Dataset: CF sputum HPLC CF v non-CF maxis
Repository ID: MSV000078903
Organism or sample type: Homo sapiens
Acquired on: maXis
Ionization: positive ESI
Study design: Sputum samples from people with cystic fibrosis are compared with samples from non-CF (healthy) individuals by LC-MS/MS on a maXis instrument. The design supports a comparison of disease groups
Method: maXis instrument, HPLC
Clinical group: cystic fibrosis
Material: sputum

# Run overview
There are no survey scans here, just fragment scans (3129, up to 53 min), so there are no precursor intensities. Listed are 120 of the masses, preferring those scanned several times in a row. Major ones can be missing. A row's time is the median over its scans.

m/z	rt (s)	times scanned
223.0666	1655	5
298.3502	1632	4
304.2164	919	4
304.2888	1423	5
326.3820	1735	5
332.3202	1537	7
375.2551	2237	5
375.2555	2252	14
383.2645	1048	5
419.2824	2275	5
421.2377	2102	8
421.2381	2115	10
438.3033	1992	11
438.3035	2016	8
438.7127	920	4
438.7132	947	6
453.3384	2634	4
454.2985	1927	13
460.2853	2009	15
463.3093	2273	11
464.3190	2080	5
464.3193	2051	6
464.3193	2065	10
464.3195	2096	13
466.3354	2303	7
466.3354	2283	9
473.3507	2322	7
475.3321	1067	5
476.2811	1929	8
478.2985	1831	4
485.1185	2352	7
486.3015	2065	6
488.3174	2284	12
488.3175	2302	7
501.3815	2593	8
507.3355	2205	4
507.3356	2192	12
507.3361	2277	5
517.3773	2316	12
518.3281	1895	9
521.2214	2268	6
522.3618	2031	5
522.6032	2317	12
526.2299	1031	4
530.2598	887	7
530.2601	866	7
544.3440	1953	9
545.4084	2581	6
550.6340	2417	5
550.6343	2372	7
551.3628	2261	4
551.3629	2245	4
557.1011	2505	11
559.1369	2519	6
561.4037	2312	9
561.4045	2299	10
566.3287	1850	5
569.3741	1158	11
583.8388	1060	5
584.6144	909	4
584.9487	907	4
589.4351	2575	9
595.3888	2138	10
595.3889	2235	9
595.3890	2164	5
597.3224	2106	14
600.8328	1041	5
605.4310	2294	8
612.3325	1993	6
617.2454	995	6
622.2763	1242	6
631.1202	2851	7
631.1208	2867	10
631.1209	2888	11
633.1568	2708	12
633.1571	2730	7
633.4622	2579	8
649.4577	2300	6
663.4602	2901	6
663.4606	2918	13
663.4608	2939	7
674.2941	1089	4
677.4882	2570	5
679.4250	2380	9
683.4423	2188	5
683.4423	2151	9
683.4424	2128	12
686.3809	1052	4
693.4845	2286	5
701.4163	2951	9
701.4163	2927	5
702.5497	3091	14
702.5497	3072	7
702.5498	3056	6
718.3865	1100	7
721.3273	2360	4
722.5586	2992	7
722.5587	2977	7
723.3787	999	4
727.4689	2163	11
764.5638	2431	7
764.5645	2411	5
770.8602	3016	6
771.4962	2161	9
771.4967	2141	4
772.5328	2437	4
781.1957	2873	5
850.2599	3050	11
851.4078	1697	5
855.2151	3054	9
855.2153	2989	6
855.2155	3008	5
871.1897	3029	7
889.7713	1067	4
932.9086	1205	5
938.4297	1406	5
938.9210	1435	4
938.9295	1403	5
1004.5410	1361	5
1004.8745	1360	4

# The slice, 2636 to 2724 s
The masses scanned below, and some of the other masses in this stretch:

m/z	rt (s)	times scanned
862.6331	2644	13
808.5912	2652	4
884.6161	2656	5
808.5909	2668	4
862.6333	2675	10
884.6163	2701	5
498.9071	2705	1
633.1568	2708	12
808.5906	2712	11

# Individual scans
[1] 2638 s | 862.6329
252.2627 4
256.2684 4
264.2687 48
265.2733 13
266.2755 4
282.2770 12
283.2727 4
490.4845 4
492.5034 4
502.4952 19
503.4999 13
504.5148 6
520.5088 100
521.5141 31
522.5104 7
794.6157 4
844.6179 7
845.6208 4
Tentative composition C46H88NO13+. This scan alone may not settle the call. Confidence 0.71.
Peaks:
  264.2687 C18H34N+
  282.2770 C18H36NO+
  502.4952 C34H64NO+
  504.5148 C34H66NO+
  520.5088 C34H66NO2+
  844.6179 C46H86NO12+ (loss of H2O)

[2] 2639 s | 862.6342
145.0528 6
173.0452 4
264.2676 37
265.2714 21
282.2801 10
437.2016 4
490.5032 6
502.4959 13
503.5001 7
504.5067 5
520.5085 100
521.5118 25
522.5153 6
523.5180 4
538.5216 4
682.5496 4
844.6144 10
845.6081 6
Tentative composition C46H88NO13+. This scan alone may not settle the call. Confidence 0.71.
Peaks:
  264.2676 C18H34N+
  282.2801 C18H36NO+
  502.4959 C34H64NO+
  504.5067 C34H66NO+
  520.5085 C34H66NO2+
  844.6144 C46H86NO12+ (loss of H2O)

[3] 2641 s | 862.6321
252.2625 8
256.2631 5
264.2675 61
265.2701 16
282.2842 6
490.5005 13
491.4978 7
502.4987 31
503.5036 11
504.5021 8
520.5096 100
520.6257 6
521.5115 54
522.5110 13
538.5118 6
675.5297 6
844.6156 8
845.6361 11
Tentatively the lipid Hex2Cer 34:1;O2 (C46H87NO13, [M+H]+). This scan alone may not settle the call. Confidence 0.54.
Peaks:
  256.2631 C16H34NO+
  264.2675 C18H34N+
  490.5005 C33H64NO+
  502.4987 C34H64NO+
  520.5096 C34H66NO2+
  538.5118 C34H68NO3+
  844.6156 C46H86NO12+ (loss of H2O)

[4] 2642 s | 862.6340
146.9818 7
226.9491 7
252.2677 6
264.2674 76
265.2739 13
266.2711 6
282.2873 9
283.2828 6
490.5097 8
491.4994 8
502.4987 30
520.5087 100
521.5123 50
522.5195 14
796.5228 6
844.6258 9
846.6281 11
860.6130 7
Ion C46H88NO13+, likely [M+H]+ of C46H87NO13; structure open. This scan alone may not settle the call. Confidence 0.77.
Peaks:
  252.2677 C17H34N+
  264.2674 C18H34N+
  502.4987 C34H64NO+
  520.5087 C34H66NO2+
  522.5195 C34H68NO2+

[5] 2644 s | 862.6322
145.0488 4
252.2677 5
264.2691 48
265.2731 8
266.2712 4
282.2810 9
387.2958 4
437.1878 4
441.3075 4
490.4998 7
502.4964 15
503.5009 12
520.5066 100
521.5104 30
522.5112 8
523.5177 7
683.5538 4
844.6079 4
Tentatively the lipid Hex2Cer 34:1;O2 (C46H87NO13, [M+H]+). This scan alone may not settle the call. Confidence 0.53.
Peaks:
  145.0488 C6H9O4+
  252.2677 C17H34N+
  264.2691 C18H34N+
  282.2810 C18H36NO+
  490.4998 C33H64NO+
  502.4964 C34H64NO+
  520.5066 C34H66NO2+
  683.5538 C44H75O5+

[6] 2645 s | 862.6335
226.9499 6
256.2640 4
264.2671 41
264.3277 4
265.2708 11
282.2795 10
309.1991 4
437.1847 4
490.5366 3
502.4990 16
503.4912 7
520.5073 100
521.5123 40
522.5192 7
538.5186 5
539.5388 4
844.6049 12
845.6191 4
Tentatively the lipid Hex2Cer 34:1;O2 (C46H87NO13, [M+H]+). This scan alone may not settle the call. Confidence 0.53.
Peaks:
  264.2671 C18H34N+
  282.2795 C18H36NO+
  502.4990 C34H64NO+
  520.5073 C34H66NO2+
  522.5192 C34H68NO2+
  538.5186 C34H68NO3+
  539.5388 C35H71O3+
  844.6049 C46H86NO12+ (loss of H2O)

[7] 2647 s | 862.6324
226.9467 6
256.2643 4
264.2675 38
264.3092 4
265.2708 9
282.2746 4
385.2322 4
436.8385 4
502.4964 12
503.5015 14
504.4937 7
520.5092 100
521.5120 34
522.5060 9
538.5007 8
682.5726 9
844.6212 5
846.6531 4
Tentatively the lipid Hex2Cer 34:1;O2 (C46H87NO13, [M+H]+). This scan alone may not settle the call. Confidence 0.55.
Peaks:
  264.2675 C18H34N+
  385.2322 C24H33O4+
  502.4964 C34H64NO+
  520.5092 C34H66NO2+
  682.5726 C44H76NO4+
  844.6212 C46H86NO12+ (loss of H2O)

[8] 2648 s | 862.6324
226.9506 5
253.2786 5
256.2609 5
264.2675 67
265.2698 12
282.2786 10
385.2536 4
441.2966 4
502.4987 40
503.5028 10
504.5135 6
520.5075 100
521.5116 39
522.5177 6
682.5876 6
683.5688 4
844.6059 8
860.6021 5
Tentatively the lipid Hex2Cer 34:1;O2 (C46H87NO13, [M+H]+). This scan alone may not settle the call. Confidence 0.53.
Peaks:
  256.2609 C16H34NO+
  264.2675 C18H34N+
  282.2786 C18H36NO+
  441.2966 C28H41O4+
  502.4987 C34H64NO+
  504.5135 C34H66NO+
  520.5075 C34H66NO2+
  844.6059 C46H86NO12+ (loss of H2O)

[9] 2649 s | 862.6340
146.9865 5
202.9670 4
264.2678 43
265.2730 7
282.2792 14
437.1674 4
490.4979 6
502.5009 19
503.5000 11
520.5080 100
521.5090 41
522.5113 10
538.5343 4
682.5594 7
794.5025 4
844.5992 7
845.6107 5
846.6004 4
Ion C46H88NO13+, likely [M+H]+ of C46H87NO13; structure open. This scan alone may not settle the call. Confidence 0.79.
Peaks:
  264.2678 C18H34N+
  282.2792 C18H36NO+
  490.4979 C33H64NO+
  502.5009 C34H64NO+
  520.5080 C34H66NO2+
  682.5594 C40H76NO7+

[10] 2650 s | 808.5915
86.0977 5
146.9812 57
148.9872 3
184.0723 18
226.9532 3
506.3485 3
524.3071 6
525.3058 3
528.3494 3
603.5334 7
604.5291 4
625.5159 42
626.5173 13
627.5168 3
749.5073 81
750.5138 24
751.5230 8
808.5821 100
Ion formula C44H84NNaO8P+; adduct and structure open. Confidence 0.95. Likely class: Glycerophospholipids.
Peaks:
  86.0977 C5H12N+
  146.9812 C2H5NaO4P+
  524.3071 C26H48NNaO6P+
  749.5073 C41H75NaO8P+ (loss of C3H9N)
  751.5230 C41H77NaO8P+ (loss of C3H7N)
  808.5821 C44H84NNaO8P+ precursor

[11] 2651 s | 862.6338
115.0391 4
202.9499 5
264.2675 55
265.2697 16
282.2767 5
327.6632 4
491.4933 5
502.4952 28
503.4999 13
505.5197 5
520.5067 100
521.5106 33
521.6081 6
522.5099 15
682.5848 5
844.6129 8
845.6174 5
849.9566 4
Tentatively the lipid Hex2Cer 34:1;O2 (C46H87NO13, [M+H]+). This scan alone may not settle the call. Confidence 0.52.
Peaks:
  264.2675 C18H34N+
  282.2767 C18H36NO+
  502.4952 C34H64NO+
  520.5067 C34H66NO2+
  844.6129 C46H86NO12+ (loss of H2O)

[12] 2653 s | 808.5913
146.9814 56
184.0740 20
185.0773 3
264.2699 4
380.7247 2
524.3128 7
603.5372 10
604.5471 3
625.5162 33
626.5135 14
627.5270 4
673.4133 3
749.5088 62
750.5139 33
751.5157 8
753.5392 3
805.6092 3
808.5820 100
Ion formula C44H84NNaO8P+; adduct and structure open. Confidence 0.95. Likely class: Glycerophospholipids.
Peaks:
  146.9814 C2H5NaO4P+
  264.2699 C18H34N+
  749.5088 C41H75NaO8P+ (loss of C3H9N)
  808.5820 C44H84NNaO8P+ precursor

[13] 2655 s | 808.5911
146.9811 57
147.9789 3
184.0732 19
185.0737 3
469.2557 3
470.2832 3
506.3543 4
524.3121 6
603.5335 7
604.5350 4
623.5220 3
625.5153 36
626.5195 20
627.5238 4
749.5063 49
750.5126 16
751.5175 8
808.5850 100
Ion formula C44H84NNaO8P+; adduct and structure open. Confidence 0.95. Likely class: Glycerophospholipids.
Peaks:
  146.9811 C2H5NaO4P+
  147.9789 C3H3NO4P+
  470.2832 C21H45NO8P+
  749.5063 C41H75NaO8P+ (loss of C3H9N)
  808.5850 C44H84NNaO8P+ precursor

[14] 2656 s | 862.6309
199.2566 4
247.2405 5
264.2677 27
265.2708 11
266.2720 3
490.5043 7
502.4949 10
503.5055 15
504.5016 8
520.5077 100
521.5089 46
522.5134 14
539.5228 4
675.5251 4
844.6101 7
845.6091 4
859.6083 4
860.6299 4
Tentatively the lipid Hex2Cer 34:1;O2 (C46H87NO13, [M+H]+). This scan alone may not settle the call. Confidence 0.51.
Peaks:
  247.2405 C18H31+
  264.2677 C18H34N+
  502.4949 C34H64NO+
  520.5077 C34H66NO2+
  844.6101 C46H86NO12+ (loss of H2O)

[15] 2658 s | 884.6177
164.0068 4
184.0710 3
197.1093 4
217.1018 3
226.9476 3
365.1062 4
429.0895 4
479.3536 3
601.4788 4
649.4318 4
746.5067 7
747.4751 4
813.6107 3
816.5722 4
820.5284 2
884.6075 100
Tentatively the lipid PC 44:9 (C52H86NO8P, [M+H]+). Confidence 0.51.
Peaks:
  184.0710 C5H15NO4P+
  217.1018 C17H13+
  649.4318 C41H62O4P+
  746.5067 C43H73NO7P+
  813.6107 C50H86O6P+ (loss of C2HNO2)
  884.6075 C52H87NO8P+ precursor

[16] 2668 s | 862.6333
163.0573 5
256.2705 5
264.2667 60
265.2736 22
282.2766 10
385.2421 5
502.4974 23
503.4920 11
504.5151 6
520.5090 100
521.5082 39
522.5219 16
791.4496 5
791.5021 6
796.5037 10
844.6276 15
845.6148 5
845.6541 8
Tentatively the lipid Hex2Cer 34:1;O2 (C46H87NO13, [M+H]+). This scan alone may not settle the call. Confidence 0.55.
Peaks:
  264.2667 C18H34N+
  282.2766 C18H36NO+
  385.2421 C17H37O9+
  502.4974 C34H64NO+
  504.5151 C34H66NO+
  520.5090 C34H66NO2+
  522.5219 C34H68NO2+

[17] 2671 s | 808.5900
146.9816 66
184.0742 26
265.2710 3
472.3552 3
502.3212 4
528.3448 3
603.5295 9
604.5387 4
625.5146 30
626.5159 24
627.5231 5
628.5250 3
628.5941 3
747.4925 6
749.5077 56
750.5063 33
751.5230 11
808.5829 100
Ion formula C44H84NNaO8P+; adduct and structure open. Confidence 0.95. Likely class: Glycerophospholipids.
Peaks:
  146.9816 C2H5NaO4P+
  502.3212 C24H50NNaO6P+
  749.5077 C41H75NaO8P+ (loss of C3H9N)
  750.5063 C40H74NNaO8P+ (loss of C4H10)
  751.5230 C41H77NaO8P+ (loss of C3H7N)
  808.5829 C44H84NNaO8P+ precursor

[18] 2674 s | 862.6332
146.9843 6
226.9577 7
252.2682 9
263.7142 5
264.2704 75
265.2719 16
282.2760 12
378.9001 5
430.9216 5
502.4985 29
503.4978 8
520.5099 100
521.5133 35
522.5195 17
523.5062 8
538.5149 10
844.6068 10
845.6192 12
Ion C46H88NO13+, likely [M+H]+ of C46H87NO13; structure open. Confidence 0.95. Likely class: Sphingolipids.
Peaks:
  252.2682 C17H34N+
  264.2704 C18H34N+
  282.2760 C18H36NO+
  502.4985 C34H64NO+
  520.5099 C34H66NO2+
  523.5062 C34H67O3+
  538.5149 C34H68NO3+
  844.6068 C46H86NO12+ (loss of H2O)

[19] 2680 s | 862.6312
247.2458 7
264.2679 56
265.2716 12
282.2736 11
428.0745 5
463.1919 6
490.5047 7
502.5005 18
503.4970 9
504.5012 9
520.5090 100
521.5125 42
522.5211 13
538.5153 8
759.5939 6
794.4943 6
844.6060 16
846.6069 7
Ion C46H88NO13+, likely [M+H]+ of C46H87NO13; structure open. Confidence 0.94. Likely class: Sphingolipids.
Peaks:
  264.2679 C18H34N+
  502.5005 C34H64NO+
  520.5090 C34H66NO2+
  522.5211 C34H68NO2+
  538.5153 C34H68NO3+
  759.5939 C43H83O10+
  844.6060 C46H86NO12+ (loss of H2O)

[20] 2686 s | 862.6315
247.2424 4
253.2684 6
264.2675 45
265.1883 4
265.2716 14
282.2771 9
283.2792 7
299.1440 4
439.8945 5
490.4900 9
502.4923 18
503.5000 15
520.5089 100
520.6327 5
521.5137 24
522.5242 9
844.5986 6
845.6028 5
Ion C46H88NO13+, likely [M+H]+ of C46H87NO13; structure open. Confidence 0.94. Likely class: Sphingolipids.
Peaks:
  247.2424 C18H31+
  264.2675 C18H34N+
  282.2771 C18H36NO+
  299.1440 C22H19O+
  502.4923 C34H64NO+
  520.5089 C34H66NO2+
  522.5242 C34H68NO2+
  845.6028 C46H85O13+ (loss of NH3)

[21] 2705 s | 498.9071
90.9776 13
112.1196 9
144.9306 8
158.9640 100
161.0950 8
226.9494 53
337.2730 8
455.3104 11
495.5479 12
Reads as inorganic or metal-containing ion. Confidence 0.80.

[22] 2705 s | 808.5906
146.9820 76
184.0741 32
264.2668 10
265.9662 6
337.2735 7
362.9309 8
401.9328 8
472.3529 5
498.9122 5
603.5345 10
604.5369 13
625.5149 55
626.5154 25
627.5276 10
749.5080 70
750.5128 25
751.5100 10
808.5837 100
Tentative composition C44H84NNaO8P+. This scan alone may not settle the call. Confidence 0.79.
Peaks:
  749.5080 C41H75NaO8P+ (loss of C3H9N)
  808.5837 C44H84NNaO8P+ precursor

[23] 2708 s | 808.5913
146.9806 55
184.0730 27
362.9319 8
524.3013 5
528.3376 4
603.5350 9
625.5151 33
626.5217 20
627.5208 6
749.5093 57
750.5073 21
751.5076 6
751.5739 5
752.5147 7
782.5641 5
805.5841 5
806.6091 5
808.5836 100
Tentative composition C44H84NNaO8P+. Confidence 0.86. Likely class: Glycerophospholipids. This scan alone may not settle the call.
Peaks:
  146.9806 C2H5NaO4P+
  749.5093 C41H75NaO8P+ (loss of C3H9N)
  750.5073 C40H74NNaO8P+ (loss of C4H10)
  752.5147 C40H76NNaO8P+ (loss of C4H8)
  808.5836 C44H84NNaO8P+ precursor

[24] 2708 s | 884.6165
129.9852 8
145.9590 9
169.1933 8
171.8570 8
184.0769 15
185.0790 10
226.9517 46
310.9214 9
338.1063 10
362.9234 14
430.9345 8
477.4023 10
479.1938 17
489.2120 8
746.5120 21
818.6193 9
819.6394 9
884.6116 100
Tentative composition C52H87NO8P+.

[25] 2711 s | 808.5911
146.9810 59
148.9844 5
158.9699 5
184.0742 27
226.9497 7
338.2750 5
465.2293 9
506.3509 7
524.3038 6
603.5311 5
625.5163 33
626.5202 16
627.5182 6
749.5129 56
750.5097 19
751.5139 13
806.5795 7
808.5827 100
Ion formula C44H84NNaO8P+; adduct and structure open. Confidence 0.95.
Peaks:
  146.9810 C2H5NaO4P+
  524.3038 C26H48NNaO6P+
  749.5129 C41H75NaO8P+ (loss of C3H9N)
  750.5097 C40H74NNaO8P+ (loss of C4H10)
  751.5139 C41H77NaO8P+ (loss of C3H7N)
  808.5827 C44H84NNaO8P+ precursor

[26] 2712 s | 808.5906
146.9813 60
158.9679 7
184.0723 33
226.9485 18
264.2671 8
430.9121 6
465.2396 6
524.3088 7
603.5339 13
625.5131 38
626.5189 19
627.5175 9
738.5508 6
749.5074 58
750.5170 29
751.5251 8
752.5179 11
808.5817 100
Tentatively the lipid PC 36:2 (C44H84NO8P, [M+Na]+). Confidence 0.58.
Peaks:
  146.9813 C2H5NaO4P+
  524.3088 C26H48NNaO6P+
  749.5074 C41H75NaO8P+ (loss of C3H9N)
  751.5251 C41H77NaO8P+ (loss of C3H7N)
  752.5179 C40H76NNaO8P+ (loss of C4H8)
  808.5817 C44H84NNaO8P+ precursor

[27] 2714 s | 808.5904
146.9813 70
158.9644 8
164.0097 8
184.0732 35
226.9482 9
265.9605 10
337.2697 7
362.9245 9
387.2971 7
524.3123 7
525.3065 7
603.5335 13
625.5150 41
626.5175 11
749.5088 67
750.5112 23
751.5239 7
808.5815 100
Ion formula C44H84NNaO8P+; adduct and structure open. Confidence 0.95.
Peaks:
  146.9813 C2H5NaO4P+
  749.5088 C41H75NaO8P+ (loss of C3H9N)
  751.5239 C41H77NaO8P+ (loss of C3H7N)
  808.5815 C44H84NNaO8P+ precursor

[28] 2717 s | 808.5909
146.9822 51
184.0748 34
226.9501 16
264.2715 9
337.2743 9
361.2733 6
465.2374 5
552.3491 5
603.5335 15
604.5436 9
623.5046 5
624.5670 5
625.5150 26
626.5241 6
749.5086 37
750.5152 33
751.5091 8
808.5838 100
Tentatively the lipid PC 38:5 (C46H82NO8P, [M+H]+). Confidence 0.65.
Peaks:
  146.9822 C4H4O4P+
  337.2743 C21H37O3+
  361.2733 C23H37O3+
  465.2374 C25H38O6P+
  603.5335 C39H71O4+
  749.5086 C43H74O8P+ (loss of C3H9N)
  808.5838 C46H83NO8P+ precursor

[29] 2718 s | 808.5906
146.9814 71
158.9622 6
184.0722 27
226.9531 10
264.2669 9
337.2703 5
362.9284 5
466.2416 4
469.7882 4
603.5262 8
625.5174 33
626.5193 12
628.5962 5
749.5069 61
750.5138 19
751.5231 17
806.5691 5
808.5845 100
Tentatively the lipid PC 36:2 (C44H84NO8P, [M+Na]+). Confidence 0.58.
Peaks:
  146.9814 C2H5NaO4P+
  749.5069 C41H75NaO8P+ (loss of C3H9N)
  751.5231 C41H77NaO8P+ (loss of C3H7N)
  808.5845 C44H84NNaO8P+ precursor

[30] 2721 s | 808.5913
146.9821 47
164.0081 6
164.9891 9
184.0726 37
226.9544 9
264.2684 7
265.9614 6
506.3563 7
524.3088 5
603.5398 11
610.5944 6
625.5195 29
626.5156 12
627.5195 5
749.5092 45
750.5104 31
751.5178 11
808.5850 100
Likely the lipid PC 38:5 (C46H82NO8P, [M+H]+). Confidence 0.75.
Peaks:
  146.9821 C4H4O4P+
  184.0726 C5H15NO4P+
  264.2684 C18H34N+
  506.3563 C26H53NO6P+
  524.3088 C28H47NO6P+
  610.5944 C42H76NO+
  749.5092 C43H74O8P+ (loss of C3H9N)
  750.5104 C42H73NO8P+ (loss of C4H10)
  751.5178 C43H76O8P+ (loss of C3H7N)
  808.5850 C46H83NO8P+ precursor

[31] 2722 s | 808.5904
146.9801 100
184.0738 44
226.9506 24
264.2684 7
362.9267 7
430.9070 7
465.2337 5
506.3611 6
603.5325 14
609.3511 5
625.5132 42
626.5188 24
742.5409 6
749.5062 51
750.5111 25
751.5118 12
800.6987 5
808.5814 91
Ion formula C44H84NNaO8P+; adduct and structure open. Confidence 0.95. Likely class: Glycerophospholipids.
Peaks:
  146.9801 C2H5NaO4P+
  465.2337 C23H39NaO6P+
  609.3511 C31H55NaO8P+
  749.5062 C41H75NaO8P+ (loss of C3H9N)
  808.5814 C44H84NNaO8P+ precursor

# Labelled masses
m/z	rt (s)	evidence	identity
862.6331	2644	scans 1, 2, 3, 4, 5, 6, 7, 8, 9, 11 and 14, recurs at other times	tentatively Hex2Cer 34:1;O2, C46H87NO13 [M+H]+ (perhaps background, or a peak's tail)
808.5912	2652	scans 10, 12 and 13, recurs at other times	C44H84NNaO8P+ (perhaps background, or a peak's tail)
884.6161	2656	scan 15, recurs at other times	tentatively PC 44:9, C52H86NO8P [M+H]+ (perhaps background, or a peak's tail)
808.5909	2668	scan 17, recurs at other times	C44H84NNaO8P+ (perhaps background, or a peak's tail)
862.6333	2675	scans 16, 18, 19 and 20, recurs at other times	tentatively Hex2Cer 34:1;O2, C46H87NO13 [M+H]+ (perhaps background, or a peak's tail)
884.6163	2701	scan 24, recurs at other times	tentatively C52H87NO8P+ (perhaps background, or a peak's tail)
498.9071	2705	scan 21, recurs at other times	probably an inorganic or metal-containing ion (perhaps background, or a peak's tail)
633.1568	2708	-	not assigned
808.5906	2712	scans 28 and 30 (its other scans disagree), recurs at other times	likely PC 38:5, C46H82NO8P [M+H]+ (perhaps background, or a peak's tail)